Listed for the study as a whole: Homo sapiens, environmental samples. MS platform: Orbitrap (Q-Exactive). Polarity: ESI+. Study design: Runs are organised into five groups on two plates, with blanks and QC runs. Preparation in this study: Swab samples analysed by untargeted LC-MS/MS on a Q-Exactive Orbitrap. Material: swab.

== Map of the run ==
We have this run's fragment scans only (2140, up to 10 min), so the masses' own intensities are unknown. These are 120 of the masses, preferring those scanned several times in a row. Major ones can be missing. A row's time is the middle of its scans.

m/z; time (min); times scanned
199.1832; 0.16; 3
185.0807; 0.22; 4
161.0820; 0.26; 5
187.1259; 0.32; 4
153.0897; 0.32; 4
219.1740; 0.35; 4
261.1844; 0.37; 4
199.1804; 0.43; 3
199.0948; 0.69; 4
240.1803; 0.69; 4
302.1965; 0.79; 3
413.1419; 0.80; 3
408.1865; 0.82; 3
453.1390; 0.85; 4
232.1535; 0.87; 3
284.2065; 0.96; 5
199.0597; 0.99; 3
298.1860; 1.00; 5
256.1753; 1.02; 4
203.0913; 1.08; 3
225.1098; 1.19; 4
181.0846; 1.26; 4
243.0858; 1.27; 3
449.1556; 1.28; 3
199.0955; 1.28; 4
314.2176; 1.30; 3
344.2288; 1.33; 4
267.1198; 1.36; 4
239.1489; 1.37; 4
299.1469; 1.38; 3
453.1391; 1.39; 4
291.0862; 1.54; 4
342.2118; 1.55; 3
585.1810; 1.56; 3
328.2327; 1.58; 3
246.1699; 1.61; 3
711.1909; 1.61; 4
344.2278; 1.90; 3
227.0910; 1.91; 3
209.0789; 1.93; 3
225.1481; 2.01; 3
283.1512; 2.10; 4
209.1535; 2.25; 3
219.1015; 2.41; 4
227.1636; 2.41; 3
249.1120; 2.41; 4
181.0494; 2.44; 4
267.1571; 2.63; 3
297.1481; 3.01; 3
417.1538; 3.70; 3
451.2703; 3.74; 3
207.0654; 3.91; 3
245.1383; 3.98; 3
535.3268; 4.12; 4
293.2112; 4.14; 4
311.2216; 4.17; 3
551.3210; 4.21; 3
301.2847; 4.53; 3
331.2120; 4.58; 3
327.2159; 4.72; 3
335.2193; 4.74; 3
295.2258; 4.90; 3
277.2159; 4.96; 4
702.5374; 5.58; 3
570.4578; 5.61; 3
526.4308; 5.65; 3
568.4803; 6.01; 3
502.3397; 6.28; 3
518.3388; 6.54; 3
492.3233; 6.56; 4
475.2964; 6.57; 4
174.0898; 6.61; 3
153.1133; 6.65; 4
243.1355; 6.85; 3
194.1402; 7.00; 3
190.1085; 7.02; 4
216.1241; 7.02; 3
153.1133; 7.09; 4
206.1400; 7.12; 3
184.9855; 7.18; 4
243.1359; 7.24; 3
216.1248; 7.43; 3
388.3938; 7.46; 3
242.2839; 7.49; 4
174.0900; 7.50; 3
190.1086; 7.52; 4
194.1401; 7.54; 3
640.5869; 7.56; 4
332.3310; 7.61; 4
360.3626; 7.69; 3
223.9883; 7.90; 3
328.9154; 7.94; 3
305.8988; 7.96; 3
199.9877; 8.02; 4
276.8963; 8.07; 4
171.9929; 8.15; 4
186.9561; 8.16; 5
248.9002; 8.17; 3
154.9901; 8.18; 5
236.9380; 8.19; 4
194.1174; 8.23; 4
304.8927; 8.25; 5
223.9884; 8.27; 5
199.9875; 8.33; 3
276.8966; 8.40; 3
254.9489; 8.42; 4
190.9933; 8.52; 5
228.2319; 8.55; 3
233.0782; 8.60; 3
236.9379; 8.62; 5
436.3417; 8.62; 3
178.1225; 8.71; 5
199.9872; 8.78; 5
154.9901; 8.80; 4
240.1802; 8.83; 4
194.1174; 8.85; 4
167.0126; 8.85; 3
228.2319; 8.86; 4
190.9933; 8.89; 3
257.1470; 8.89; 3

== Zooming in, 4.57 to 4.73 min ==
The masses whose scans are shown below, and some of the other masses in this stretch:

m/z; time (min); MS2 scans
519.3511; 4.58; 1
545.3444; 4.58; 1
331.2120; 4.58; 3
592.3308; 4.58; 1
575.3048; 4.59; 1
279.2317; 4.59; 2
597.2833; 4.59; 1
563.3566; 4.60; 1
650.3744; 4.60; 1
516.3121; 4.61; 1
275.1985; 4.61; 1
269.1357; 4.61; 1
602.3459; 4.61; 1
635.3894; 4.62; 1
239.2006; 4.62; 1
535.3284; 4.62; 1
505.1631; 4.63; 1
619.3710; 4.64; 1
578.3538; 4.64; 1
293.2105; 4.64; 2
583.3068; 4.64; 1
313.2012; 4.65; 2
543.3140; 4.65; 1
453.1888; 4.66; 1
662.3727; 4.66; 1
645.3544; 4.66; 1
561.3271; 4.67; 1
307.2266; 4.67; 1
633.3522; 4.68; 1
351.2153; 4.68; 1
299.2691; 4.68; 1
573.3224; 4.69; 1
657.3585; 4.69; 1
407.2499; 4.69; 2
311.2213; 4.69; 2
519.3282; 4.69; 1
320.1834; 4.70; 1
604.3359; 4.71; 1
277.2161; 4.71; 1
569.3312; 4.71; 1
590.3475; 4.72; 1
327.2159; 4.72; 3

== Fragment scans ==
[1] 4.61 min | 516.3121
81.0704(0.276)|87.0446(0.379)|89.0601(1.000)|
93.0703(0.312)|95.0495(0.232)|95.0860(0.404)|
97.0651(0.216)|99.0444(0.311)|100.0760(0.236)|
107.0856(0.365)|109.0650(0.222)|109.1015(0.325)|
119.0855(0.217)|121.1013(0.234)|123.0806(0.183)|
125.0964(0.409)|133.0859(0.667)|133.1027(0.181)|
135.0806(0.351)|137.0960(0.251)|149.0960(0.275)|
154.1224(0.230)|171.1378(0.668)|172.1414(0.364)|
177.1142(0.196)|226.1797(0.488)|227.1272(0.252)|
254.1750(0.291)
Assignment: By mass alone: 135.0806 C9H11O+, 125.0964 C8H13O+, 123.0806 C8H11O+, 121.1013 C9H13+, 119.0855 C9H11+, 109.1015 C8H13+, 109.0650 C7H9O+, 107.0856 C8H11+, 100.0760 C5H10NO+, 99.0444 C5H7O2+, 97.0651 C6H9O+, 95.0860 C7H11+, 95.0495 C6H7O+, 93.0703 C7H9+, 89.0601 C4H9O2+, 87.0446 C4H7O2+, 81.0704 C6H9+. Possible markers: 89.0601 (polyethylene glycol unit).

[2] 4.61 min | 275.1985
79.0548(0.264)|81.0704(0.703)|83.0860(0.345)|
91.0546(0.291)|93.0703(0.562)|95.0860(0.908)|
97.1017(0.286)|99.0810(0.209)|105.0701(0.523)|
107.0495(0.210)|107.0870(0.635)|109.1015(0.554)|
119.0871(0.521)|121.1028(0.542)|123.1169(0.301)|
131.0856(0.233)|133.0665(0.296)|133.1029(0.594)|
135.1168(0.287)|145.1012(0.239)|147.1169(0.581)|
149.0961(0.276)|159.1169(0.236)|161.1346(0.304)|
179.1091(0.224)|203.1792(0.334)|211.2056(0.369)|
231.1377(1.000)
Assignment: By mass alone: 135.1168 C10H15+, 123.1169 C9H15+, 109.1015 C8H13+, 99.0810 C6H11O+, 97.1017 C7H13+, 95.0860 C7H11+, 93.0703 C7H9+, 83.0860 C6H11+, 81.0704 C6H9+, 79.0548 C6H7+.

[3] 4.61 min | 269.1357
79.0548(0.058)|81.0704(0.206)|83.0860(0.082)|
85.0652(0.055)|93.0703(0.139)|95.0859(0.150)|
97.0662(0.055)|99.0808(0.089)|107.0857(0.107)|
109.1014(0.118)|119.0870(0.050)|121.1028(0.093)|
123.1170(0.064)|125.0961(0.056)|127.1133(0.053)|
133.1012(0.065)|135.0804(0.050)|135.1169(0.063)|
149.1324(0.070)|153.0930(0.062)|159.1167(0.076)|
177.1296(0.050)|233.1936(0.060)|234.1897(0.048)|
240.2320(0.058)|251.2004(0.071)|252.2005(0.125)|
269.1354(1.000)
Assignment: Tentative composition C12H22NaO5+.
Peaks: 79.0548 C6H7+; 81.0704 C6H9+ loss of C6H13NaO5; 83.0860 C6H11+ loss of C6H11NaO5; 85.0652 C5H9O+ loss of C7H13NaO4; 93.0703 C7H9+; 95.0859 C7H11+ loss of C5H11NaO5; 99.0808 C6H11O+ loss of C6H11NaO4; 107.0857 C8H11+; 109.1014 C8H13+ loss of C4H9NaO5; 123.1170 C9H15+ loss of C3H7NaO5; 125.0961 C8H13O+ loss of C4H9NaO4; 135.0804 C9H11O+; 135.1169 C10H15+; 149.1324 C11H17+; 269.1354 C12H22NaO5+ (precursor)

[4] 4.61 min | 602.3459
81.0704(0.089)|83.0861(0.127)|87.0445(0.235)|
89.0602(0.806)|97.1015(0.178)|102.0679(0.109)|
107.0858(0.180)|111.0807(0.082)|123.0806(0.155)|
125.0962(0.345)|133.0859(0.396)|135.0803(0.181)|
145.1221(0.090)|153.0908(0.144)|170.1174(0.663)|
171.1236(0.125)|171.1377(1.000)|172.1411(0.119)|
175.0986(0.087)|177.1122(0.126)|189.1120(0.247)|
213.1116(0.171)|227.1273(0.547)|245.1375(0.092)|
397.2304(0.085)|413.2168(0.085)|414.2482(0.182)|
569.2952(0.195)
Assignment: By mass alone: 125.0962 C8H13O+, 123.0806 C8H11O+, 111.0807 C7H11O+, 107.0858 C8H11+, 97.1015 C7H13+, 89.0602 C4H9O2+, 87.0445 C4H7O2+, 83.0861 C6H11+, 81.0704 C6H9+. Possible markers: 89.0602 (polyethylene glycol unit). Ranked ion formulas (unconfirmed): C30H53NO9P+ 0.47.

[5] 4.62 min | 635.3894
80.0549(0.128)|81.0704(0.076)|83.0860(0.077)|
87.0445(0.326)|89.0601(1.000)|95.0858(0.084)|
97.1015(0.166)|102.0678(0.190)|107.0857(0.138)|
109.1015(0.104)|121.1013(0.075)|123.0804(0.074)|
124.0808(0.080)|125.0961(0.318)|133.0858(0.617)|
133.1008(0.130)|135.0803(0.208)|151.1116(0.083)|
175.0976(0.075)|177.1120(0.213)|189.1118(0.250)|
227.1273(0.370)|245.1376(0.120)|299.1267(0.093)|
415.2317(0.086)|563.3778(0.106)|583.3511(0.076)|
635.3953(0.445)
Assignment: By mass alone: 121.1013 C9H13+, 109.1015 C8H13+, 107.0857 C8H11+, 97.1015 C7H13+, 95.0858 C7H11+, 89.0601 C4H9O2+, 87.0445 C4H7O2+, 83.0860 C6H11+, 81.0704 C6H9+. Possible markers: 89.0601 (polyethylene glycol unit). Ranked ion formulas (unconfirmed): C34H55N2O9+ 0.21.

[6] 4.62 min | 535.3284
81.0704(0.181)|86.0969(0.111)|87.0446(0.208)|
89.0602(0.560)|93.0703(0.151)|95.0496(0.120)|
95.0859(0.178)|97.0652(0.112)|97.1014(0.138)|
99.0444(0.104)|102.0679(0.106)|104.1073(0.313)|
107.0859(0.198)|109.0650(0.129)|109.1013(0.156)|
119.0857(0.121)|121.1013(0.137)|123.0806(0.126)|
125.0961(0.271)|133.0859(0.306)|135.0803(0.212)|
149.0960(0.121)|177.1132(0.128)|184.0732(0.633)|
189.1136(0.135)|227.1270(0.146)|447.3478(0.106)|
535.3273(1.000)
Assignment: By mass alone: 125.0961 C8H13O+, 123.0806 C8H11O+, 121.1013 C9H13+, 119.0857 C9H11+, 109.1013 C8H13+, 109.0650 C7H9O+, 107.0859 C8H11+, 104.1073 C5H14NO+, 99.0444 C5H7O2+, 97.1014 C7H13+, 97.0652 C6H9O+, 95.0859 C7H11+, 95.0496 C6H7O+, 93.0703 C7H9+, 89.0602 C4H9O2+, 87.0446 C4H7O2+, 86.0969 C5H12N+, 81.0704 C6H9+. Possible markers: 104.1073 (choline), 89.0602 (polyethylene glycol unit).

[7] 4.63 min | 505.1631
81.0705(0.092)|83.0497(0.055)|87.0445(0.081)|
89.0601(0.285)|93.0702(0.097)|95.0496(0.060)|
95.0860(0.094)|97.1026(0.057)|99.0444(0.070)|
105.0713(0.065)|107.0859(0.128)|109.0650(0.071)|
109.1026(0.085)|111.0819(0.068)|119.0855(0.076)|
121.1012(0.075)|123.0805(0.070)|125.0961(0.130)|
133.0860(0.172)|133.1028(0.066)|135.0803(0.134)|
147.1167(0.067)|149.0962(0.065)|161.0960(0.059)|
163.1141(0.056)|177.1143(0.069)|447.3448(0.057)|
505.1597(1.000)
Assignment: By mass alone: 149.0962 C10H13O+, 147.1167 C11H15+, 123.0805 C8H11O+, 121.1012 C9H13+, 119.0855 C9H11+, 109.0650 C7H9O+, 107.0859 C8H11+, 99.0444 C5H7O2+, 95.0860 C7H11+, 95.0496 C6H7O+, 93.0702 C7H9+, 89.0601 C4H9O2+, 87.0445 C4H7O2+, 83.0497 C5H7O+, 81.0705 C6H9+. Possible markers: 89.0601 (polyethylene glycol unit). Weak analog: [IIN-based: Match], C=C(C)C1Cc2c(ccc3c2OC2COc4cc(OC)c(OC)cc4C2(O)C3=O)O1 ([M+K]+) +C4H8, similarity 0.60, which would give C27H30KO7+.

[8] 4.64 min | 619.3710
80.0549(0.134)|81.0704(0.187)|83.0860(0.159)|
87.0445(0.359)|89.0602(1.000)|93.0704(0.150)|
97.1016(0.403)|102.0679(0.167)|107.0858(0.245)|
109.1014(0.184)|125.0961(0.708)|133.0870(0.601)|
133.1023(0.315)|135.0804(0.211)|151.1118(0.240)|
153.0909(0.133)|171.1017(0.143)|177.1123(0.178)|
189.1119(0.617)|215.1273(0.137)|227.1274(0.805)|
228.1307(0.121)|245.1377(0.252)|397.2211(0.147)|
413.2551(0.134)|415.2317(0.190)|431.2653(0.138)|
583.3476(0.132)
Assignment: Tentative composition C31H55O12+. Another ion of the same compound would help confirm this.
Peaks: 81.0704 C6H9+; 83.0860 C6H11+; 87.0445 C4H7O2+; 89.0602 C4H9O2+; 93.0704 C7H9+; 97.1016 C7H13+; 107.0858 C8H11+; 109.1014 C8H13+; 125.0961 C8H13O+; 135.0804 C9H11O+; 151.1118 C10H15O+; 153.0909 C9H13O2+; 171.1017 C9H15O3+; 177.1123 C8H17O4+; 189.1119 C9H17O4+; 215.1273 C11H19O4+; 227.1274 C12H19O4+; 245.1377 C12H21O5+; 397.2211 C21H33O7+; 413.2551 C22H37O7+; 415.2317 C21H35O8+; 431.2653 C22H39O8+ loss of C9H16O4; 583.3476 C31H51O10+ loss of 2 H2O

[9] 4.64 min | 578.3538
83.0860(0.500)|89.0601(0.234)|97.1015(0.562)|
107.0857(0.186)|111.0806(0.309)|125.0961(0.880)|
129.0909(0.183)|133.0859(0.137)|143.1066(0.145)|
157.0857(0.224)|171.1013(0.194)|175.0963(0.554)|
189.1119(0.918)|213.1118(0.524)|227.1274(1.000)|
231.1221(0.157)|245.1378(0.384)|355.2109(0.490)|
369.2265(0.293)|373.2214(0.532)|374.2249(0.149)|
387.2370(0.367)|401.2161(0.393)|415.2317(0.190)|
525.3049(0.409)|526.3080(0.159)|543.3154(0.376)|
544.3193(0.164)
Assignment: Tentative composition C28H52NO11+.
Peaks: 83.0860 C6H11+; 89.0601 C4H9O2+; 97.1015 C7H13+; 107.0857 C8H11+; 111.0806 C7H11O+; 125.0961 C8H13O+; 129.0909 C7H13O2+; 143.1066 C8H15O2+; 157.0857 C8H13O3+; 171.1013 C9H15O3+; 175.0963 C8H15O4+; 189.1119 C9H17O4+; 213.1118 C11H17O4+; 227.1274 C12H19O4+; 231.1221 C11H19O5+; 245.1378 C12H21O5+; 355.2109 C19H31O6+; 369.2265 C20H33O6+; 373.2214 C19H33O7+; 387.2370 C20H35O7+ loss of C8H17NO4; 401.2161 C20H33O8+ loss of C8H19NO3; 415.2317 C21H35O8+ loss of C7H17NO3; 525.3049 C28H45O9+ loss of 2 H2O + NH3; 543.3154 C28H47O10+ loss of H2O + NH3

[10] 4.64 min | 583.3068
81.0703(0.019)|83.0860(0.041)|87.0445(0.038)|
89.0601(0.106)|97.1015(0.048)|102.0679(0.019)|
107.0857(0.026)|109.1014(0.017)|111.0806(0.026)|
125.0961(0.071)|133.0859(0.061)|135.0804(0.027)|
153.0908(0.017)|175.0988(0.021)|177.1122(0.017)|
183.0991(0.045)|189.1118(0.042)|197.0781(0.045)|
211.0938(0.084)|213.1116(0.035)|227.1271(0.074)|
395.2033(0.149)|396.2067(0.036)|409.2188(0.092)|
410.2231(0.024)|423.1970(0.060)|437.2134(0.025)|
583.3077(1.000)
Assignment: Tentative composition C28H48NaO11+.
Peaks: 81.0703 C6H9+; 83.0860 C6H11+; 87.0445 C4H7O2+; 89.0601 C4H9O2+; 97.1015 C7H13+; 107.0857 C8H11+; 109.1014 C8H13+; 111.0806 C7H11O+; 125.0961 C8H13O+; 135.0804 C9H11O+; 153.0908 C9H13O2+; 177.1122 C8H17O4+; 183.0991 C8H16NaO3+; 189.1118 C9H17O4+; 197.0781 C8H14NaO4+; 211.0938 C9H16NaO4+; 213.1116 C11H17O4+; 227.1271 C12H19O4+; 395.2033 C19H32NaO7+ loss of C9H16O4; 409.2188 C20H34NaO7+ loss of C8H14O4; 437.2134 C21H34NaO8+ loss of C7H14O3; 583.3077 C28H48NaO11+ (precursor)

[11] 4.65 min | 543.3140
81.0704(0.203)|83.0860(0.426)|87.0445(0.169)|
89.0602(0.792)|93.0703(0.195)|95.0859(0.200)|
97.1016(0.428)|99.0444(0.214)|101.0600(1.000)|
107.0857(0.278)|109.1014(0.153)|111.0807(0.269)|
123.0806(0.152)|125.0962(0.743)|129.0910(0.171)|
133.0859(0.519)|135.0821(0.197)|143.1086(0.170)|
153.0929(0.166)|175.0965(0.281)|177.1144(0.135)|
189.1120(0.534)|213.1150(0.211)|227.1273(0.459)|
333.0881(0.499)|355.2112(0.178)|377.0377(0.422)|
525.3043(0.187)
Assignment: Tentative composition C28H47O10+. A better scan would help confirm this.
Peaks: 81.0704 C6H9+; 83.0860 C6H11+; 87.0445 C4H7O2+; 89.0602 C4H9O2+; 93.0703 C7H9+; 95.0859 C7H11+; 97.1016 C7H13+; 99.0444 C5H7O2+; 101.0600 C5H9O2+; 107.0857 C8H11+; 109.1014 C8H13+; 111.0807 C7H11O+; 123.0806 C8H11O+; 125.0962 C8H13O+; 129.0910 C7H13O2+; 175.0965 C8H15O4+; 189.1120 C9H17O4+; 227.1273 C12H19O4+; 355.2112 C19H31O6+ loss of C9H16O4; 525.3043 C28H45O9+ loss of H2O

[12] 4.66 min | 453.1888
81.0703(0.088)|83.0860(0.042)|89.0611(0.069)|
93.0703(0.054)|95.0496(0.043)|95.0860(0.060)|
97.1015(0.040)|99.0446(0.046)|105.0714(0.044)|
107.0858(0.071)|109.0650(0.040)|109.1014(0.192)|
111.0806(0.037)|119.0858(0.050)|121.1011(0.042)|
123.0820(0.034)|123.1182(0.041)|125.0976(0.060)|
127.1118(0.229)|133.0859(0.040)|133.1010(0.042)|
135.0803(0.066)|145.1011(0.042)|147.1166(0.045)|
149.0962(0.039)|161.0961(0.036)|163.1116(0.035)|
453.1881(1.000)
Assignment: By mass alone: 149.0962 C10H13O+, 147.1166 C11H15+, 145.1011 C11H13+, 127.1118 C8H15O+, 121.1011 C9H13+, 119.0858 C9H11+, 111.0806 C7H11O+, 109.1014 C8H13+, 109.0650 C7H9O+, 107.0858 C8H11+, 99.0446 C5H7O2+, 97.1015 C7H13+, 95.0860 C7H11+, 95.0496 C6H7O+, 93.0703 C7H9+, 83.0860 C6H11+, 81.0703 C6H9+.

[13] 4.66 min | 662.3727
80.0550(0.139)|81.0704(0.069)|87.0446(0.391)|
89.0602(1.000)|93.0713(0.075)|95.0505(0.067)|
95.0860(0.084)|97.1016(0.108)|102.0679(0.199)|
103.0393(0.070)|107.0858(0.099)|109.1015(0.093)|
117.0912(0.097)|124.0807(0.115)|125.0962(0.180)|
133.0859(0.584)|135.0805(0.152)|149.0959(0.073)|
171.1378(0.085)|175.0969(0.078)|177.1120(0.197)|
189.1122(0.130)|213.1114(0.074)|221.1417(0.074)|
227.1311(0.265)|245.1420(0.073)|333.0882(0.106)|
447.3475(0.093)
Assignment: Tentative composition C32H56NO13+. A better scan would help confirm this.
Peaks: 81.0704 C6H9+; 87.0446 C4H7O2+; 89.0602 C4H9O2+; 95.0860 C7H11+; 97.1016 C7H13+; 103.0393 C4H7O3+; 107.0858 C8H11+; 109.1015 C8H13+; 117.0912 C6H13O2+; 125.0962 C8H13O+; 135.0805 C9H11O+; 149.0959 C10H13O+; 171.1378 C10H19O2+; 175.0969 C8H15O4+; 177.1120 C8H17O4+; 189.1122 C9H17O4+; 213.1114 C11H17O4+; 227.1311 C15H17NO+•; 447.3475 C28H47O4+

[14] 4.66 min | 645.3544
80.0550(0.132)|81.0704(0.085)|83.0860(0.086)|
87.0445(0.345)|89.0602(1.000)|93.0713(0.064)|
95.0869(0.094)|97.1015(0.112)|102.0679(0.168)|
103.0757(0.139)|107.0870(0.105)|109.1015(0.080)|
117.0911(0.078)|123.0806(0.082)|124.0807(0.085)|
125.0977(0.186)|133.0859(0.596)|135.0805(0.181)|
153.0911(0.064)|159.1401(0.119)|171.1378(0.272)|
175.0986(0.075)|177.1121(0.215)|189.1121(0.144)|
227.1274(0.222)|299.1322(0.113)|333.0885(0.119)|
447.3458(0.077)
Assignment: By mass alone: 135.0805 C9H11O+, 123.0806 C8H11O+, 117.0911 C6H13O2+, 109.1015 C8H13+, 103.0757 C5H11O2+, 97.1015 C7H13+, 89.0602 C4H9O2+, 87.0445 C4H7O2+, 83.0860 C6H11+, 81.0704 C6H9+. Possible markers: 89.0602 (polyethylene glycol unit).

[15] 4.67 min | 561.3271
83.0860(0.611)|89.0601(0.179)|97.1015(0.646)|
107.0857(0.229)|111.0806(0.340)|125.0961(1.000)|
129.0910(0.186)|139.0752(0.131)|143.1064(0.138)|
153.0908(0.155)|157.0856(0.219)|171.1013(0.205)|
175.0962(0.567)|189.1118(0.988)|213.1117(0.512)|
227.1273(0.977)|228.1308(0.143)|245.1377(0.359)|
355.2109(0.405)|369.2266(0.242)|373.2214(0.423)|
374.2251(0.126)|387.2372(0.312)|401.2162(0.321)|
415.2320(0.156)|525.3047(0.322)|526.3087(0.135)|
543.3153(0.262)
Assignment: Tentative composition C28H49O11+.
Peaks: 83.0860 C6H11+; 89.0601 C4H9O2+; 97.1015 C7H13+; 107.0857 C8H11+; 111.0806 C7H11O+; 125.0961 C8H13O+; 129.0910 C7H13O2+; 139.0752 C8H11O2+; 143.1064 C8H15O2+; 153.0908 C9H13O2+; 157.0856 C8H13O3+; 171.1013 C9H15O3+; 175.0962 C8H15O4+; 189.1118 C9H17O4+; 213.1117 C11H17O4+; 227.1273 C12H19O4+; 245.1377 C12H21O5+; 355.2109 C19H31O6+; 369.2266 C20H33O6+ loss of C8H16O5; 373.2214 C19H33O7+ loss of C9H16O4; 387.2372 C20H35O7+ loss of C8H14O4; 401.2162 C20H33O8+ loss of C8H16O3; 415.2320 C21H35O8+ loss of C7H14O3; 525.3047 C28H45O9+ loss of 2 H2O; 543.3153 C28H47O10+ loss of H2O

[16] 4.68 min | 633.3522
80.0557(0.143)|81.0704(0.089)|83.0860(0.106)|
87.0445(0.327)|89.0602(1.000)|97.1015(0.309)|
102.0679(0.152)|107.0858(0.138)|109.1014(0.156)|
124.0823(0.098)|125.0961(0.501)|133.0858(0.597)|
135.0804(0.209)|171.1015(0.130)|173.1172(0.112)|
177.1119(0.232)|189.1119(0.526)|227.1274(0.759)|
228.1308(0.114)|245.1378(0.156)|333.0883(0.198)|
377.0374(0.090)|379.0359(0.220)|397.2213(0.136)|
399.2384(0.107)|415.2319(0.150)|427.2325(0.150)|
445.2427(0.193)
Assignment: By mass alone: 125.0961 C8H13O+, 109.1014 C8H13+, 107.0858 C8H11+, 97.1015 C7H13+, 89.0602 C4H9O2+, 87.0445 C4H7O2+, 83.0860 C6H11+, 81.0704 C6H9+. Possible markers: 89.0602 (polyethylene glycol unit).

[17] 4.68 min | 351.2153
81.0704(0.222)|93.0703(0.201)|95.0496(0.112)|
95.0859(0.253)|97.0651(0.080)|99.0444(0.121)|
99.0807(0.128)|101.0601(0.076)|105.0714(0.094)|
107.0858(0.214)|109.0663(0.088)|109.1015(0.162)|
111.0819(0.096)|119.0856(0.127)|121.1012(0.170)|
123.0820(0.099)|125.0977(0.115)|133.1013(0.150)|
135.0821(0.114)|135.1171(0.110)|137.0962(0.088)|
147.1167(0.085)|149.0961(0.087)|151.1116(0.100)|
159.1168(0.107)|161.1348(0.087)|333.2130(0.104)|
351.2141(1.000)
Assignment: Tentative composition C18H32NaO5+.
Peaks: 81.0704 C6H9+; 93.0703 C7H9+; 95.0496 C6H7O+; 95.0859 C7H11+; 97.0651 C6H9O+; 99.0444 C5H7O2+; 99.0807 C6H11O+; 101.0601 C5H9O2+; 107.0858 C8H11+; 109.1015 C8H13+; 119.0856 C9H11+; 121.1012 C9H13+; 135.1171 C10H15+; 137.0962 C9H13O+; 147.1167 C11H15+; 149.0961 C10H13O+; 151.1116 C10H15O+; 159.1168 C12H15+; 351.2141 C18H32NaO5+ (precursor)

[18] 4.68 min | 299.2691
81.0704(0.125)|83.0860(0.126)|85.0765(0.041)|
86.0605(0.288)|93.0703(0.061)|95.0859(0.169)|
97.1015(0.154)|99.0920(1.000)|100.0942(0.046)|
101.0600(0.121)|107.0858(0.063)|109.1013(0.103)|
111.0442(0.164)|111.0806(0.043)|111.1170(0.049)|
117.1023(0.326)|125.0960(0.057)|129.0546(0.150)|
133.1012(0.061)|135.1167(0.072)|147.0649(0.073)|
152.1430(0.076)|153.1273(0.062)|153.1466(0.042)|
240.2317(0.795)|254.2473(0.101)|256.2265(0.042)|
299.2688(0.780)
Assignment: Tentative composition C17H35N2O2+. A better scan would help confirm this.
Peaks: 81.0704 C6H9+; 83.0860 C6H11+; 85.0765 C4H9N2+; 86.0605 C4H8NO+; 93.0703 C7H9+; 95.0859 C7H11+; 97.1015 C7H13+; 99.0920 C5H11N2+; 101.0600 C5H9O2+ loss of C12H26N2; 107.0858 C8H11+; 109.1013 C8H13+ loss of C9H22N2O2; 111.0442 C6H7O2+; 111.0806 C7H11O+ loss of C10H24N2O; 111.1170 C8H15+ loss of C9H20N2O2; 117.1023 C5H13N2O+ loss of C12H22O; 125.0960 C8H13O+ loss of C9H22N2O; 135.1167 C10H15+; 152.1430 C10H18N+ loss of C7H17NO2; 153.1273 C10H17O+ loss of C7H18N2O; 240.2317 C15H30NO+ loss of C2H5NO; 254.2473 C16H32NO+ loss of CH3NO; 256.2265 C15H30NO2+ loss of C2H5N; 299.2688 C17H35N2O2+ (precursor)

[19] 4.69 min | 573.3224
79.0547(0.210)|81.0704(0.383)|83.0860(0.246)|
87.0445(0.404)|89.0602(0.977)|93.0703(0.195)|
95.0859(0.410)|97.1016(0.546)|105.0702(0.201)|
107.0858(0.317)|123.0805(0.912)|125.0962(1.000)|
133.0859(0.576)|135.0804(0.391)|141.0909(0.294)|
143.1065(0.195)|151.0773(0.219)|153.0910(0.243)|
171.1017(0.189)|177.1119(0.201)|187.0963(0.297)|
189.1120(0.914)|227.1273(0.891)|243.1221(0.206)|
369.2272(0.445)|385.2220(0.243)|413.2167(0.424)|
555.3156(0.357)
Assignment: Tentative composition C25H45N6O9+. This spectrum alone may not be enough to confirm it.
Peaks: 79.0547 C6H7+; 81.0704 C6H9+; 83.0860 C6H11+; 87.0445 C4H7O2+; 89.0602 C4H9O2+; 93.0703 C7H9+; 95.0859 C7H11+; 97.1016 C7H13+; 105.0702 C8H9+; 107.0858 C8H11+; 123.0805 C8H11O+; 125.0962 C8H13O+; 135.0804 C9H11O+; 141.0909 C8H13O2+; 143.1065 C8H15O2+; 153.0910 C9H13O2+; 171.1017 C9H15O3+; 177.1119 C8H17O4+; 187.0963 C9H15O4+; 189.1120 C9H17O4+; 227.1273 C12H19O4+; 369.2272 C20H33O6+; 385.2220 C20H33O7+ loss of C5H12N6O2; 555.3156 C25H43N6O8+ loss of H2O

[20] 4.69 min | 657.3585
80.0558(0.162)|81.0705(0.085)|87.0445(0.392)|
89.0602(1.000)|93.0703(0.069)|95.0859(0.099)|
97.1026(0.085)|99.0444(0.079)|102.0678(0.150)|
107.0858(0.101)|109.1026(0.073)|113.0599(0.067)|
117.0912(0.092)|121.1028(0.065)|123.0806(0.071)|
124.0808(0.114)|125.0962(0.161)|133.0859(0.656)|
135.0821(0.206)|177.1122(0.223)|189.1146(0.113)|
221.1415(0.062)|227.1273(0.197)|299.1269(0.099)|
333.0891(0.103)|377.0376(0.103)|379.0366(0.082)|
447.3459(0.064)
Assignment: By mass alone: 125.0962 C8H13O+, 123.0806 C8H11O+, 117.0912 C6H13O2+, 113.0599 C6H9O2+, 107.0858 C8H11+, 99.0444 C5H7O2+, 95.0859 C7H11+, 93.0703 C7H9+, 89.0602 C4H9O2+, 87.0445 C4H7O2+, 81.0705 C6H9+. Possible markers: 89.0602 (polyethylene glycol unit).

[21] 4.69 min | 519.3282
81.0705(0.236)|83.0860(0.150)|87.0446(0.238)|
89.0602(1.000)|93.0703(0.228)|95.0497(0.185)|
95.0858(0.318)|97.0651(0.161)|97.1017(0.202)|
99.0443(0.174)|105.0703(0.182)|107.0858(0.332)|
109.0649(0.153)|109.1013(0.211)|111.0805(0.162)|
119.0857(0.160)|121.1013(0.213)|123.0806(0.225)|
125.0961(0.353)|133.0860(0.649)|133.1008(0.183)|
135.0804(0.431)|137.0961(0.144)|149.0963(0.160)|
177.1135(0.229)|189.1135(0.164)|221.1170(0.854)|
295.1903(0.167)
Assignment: Tentative composition C30H47O7+. A better scan would help confirm this.
Peaks: 81.0705 C6H9+; 83.0860 C6H11+; 87.0446 C4H7O2+; 93.0703 C7H9+; 95.0497 C6H7O+; 95.0858 C7H11+; 97.0651 C6H9O+; 97.1017 C7H13+; 99.0443 C5H7O2+; 105.0703 C8H9+; 107.0858 C8H11+; 109.0649 C7H9O+; 109.1013 C8H13+; 111.0805 C7H11O+; 119.0857 C9H11+; 121.1013 C9H13+; 123.0806 C8H11O+; 125.0961 C8H13O+; 135.0804 C9H11O+; 137.0961 C9H13O+; 149.0963 C10H13O+; 221.1170 C13H17O3+; 295.1903 C17H27O4+

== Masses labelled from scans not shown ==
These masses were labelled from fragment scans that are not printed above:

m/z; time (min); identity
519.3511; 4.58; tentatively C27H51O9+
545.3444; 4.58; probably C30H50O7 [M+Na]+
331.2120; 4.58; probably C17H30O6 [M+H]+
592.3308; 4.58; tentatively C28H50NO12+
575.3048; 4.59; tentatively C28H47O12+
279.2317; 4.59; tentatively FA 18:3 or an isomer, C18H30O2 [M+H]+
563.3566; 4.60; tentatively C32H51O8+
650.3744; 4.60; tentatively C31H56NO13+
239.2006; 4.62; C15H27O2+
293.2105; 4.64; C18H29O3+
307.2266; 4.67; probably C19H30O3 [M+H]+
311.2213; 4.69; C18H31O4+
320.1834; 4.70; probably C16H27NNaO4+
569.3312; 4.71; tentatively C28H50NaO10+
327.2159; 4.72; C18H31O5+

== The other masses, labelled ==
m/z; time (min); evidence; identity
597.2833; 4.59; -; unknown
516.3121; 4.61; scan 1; unknown
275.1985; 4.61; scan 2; unknown
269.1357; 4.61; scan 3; tentatively C12H22NaO5+
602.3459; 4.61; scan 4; unknown
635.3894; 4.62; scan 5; unknown
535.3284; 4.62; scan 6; unknown
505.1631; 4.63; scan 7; unknown
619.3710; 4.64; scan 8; tentatively C31H55O12+
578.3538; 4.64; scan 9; tentatively C28H52NO11+
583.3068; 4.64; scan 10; tentatively C28H48NaO11+
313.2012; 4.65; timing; probably [M+H-H2O]+ of the molecule that gives 331.2120 (C17H30O6)
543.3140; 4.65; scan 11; tentatively C28H47O10+
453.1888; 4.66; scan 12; unknown
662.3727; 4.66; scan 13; tentatively C32H56NO13+
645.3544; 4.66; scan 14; unknown
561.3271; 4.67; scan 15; tentatively C28H49O11+
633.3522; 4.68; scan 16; unknown
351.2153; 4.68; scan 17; tentatively C18H32NaO5+
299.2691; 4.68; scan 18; tentatively C17H35N2O2+
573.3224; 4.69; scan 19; tentatively C25H45N6O9+
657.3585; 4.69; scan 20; unknown
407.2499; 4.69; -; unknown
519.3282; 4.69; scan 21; tentatively C30H47O7+
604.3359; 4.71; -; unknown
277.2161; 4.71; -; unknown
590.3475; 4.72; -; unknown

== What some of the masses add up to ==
- At 4.58 min, 2 masses probably come from one molecule, C17H30O6: 331.2120 [M+H]+ and 313.2012 [M+H-H2O]+.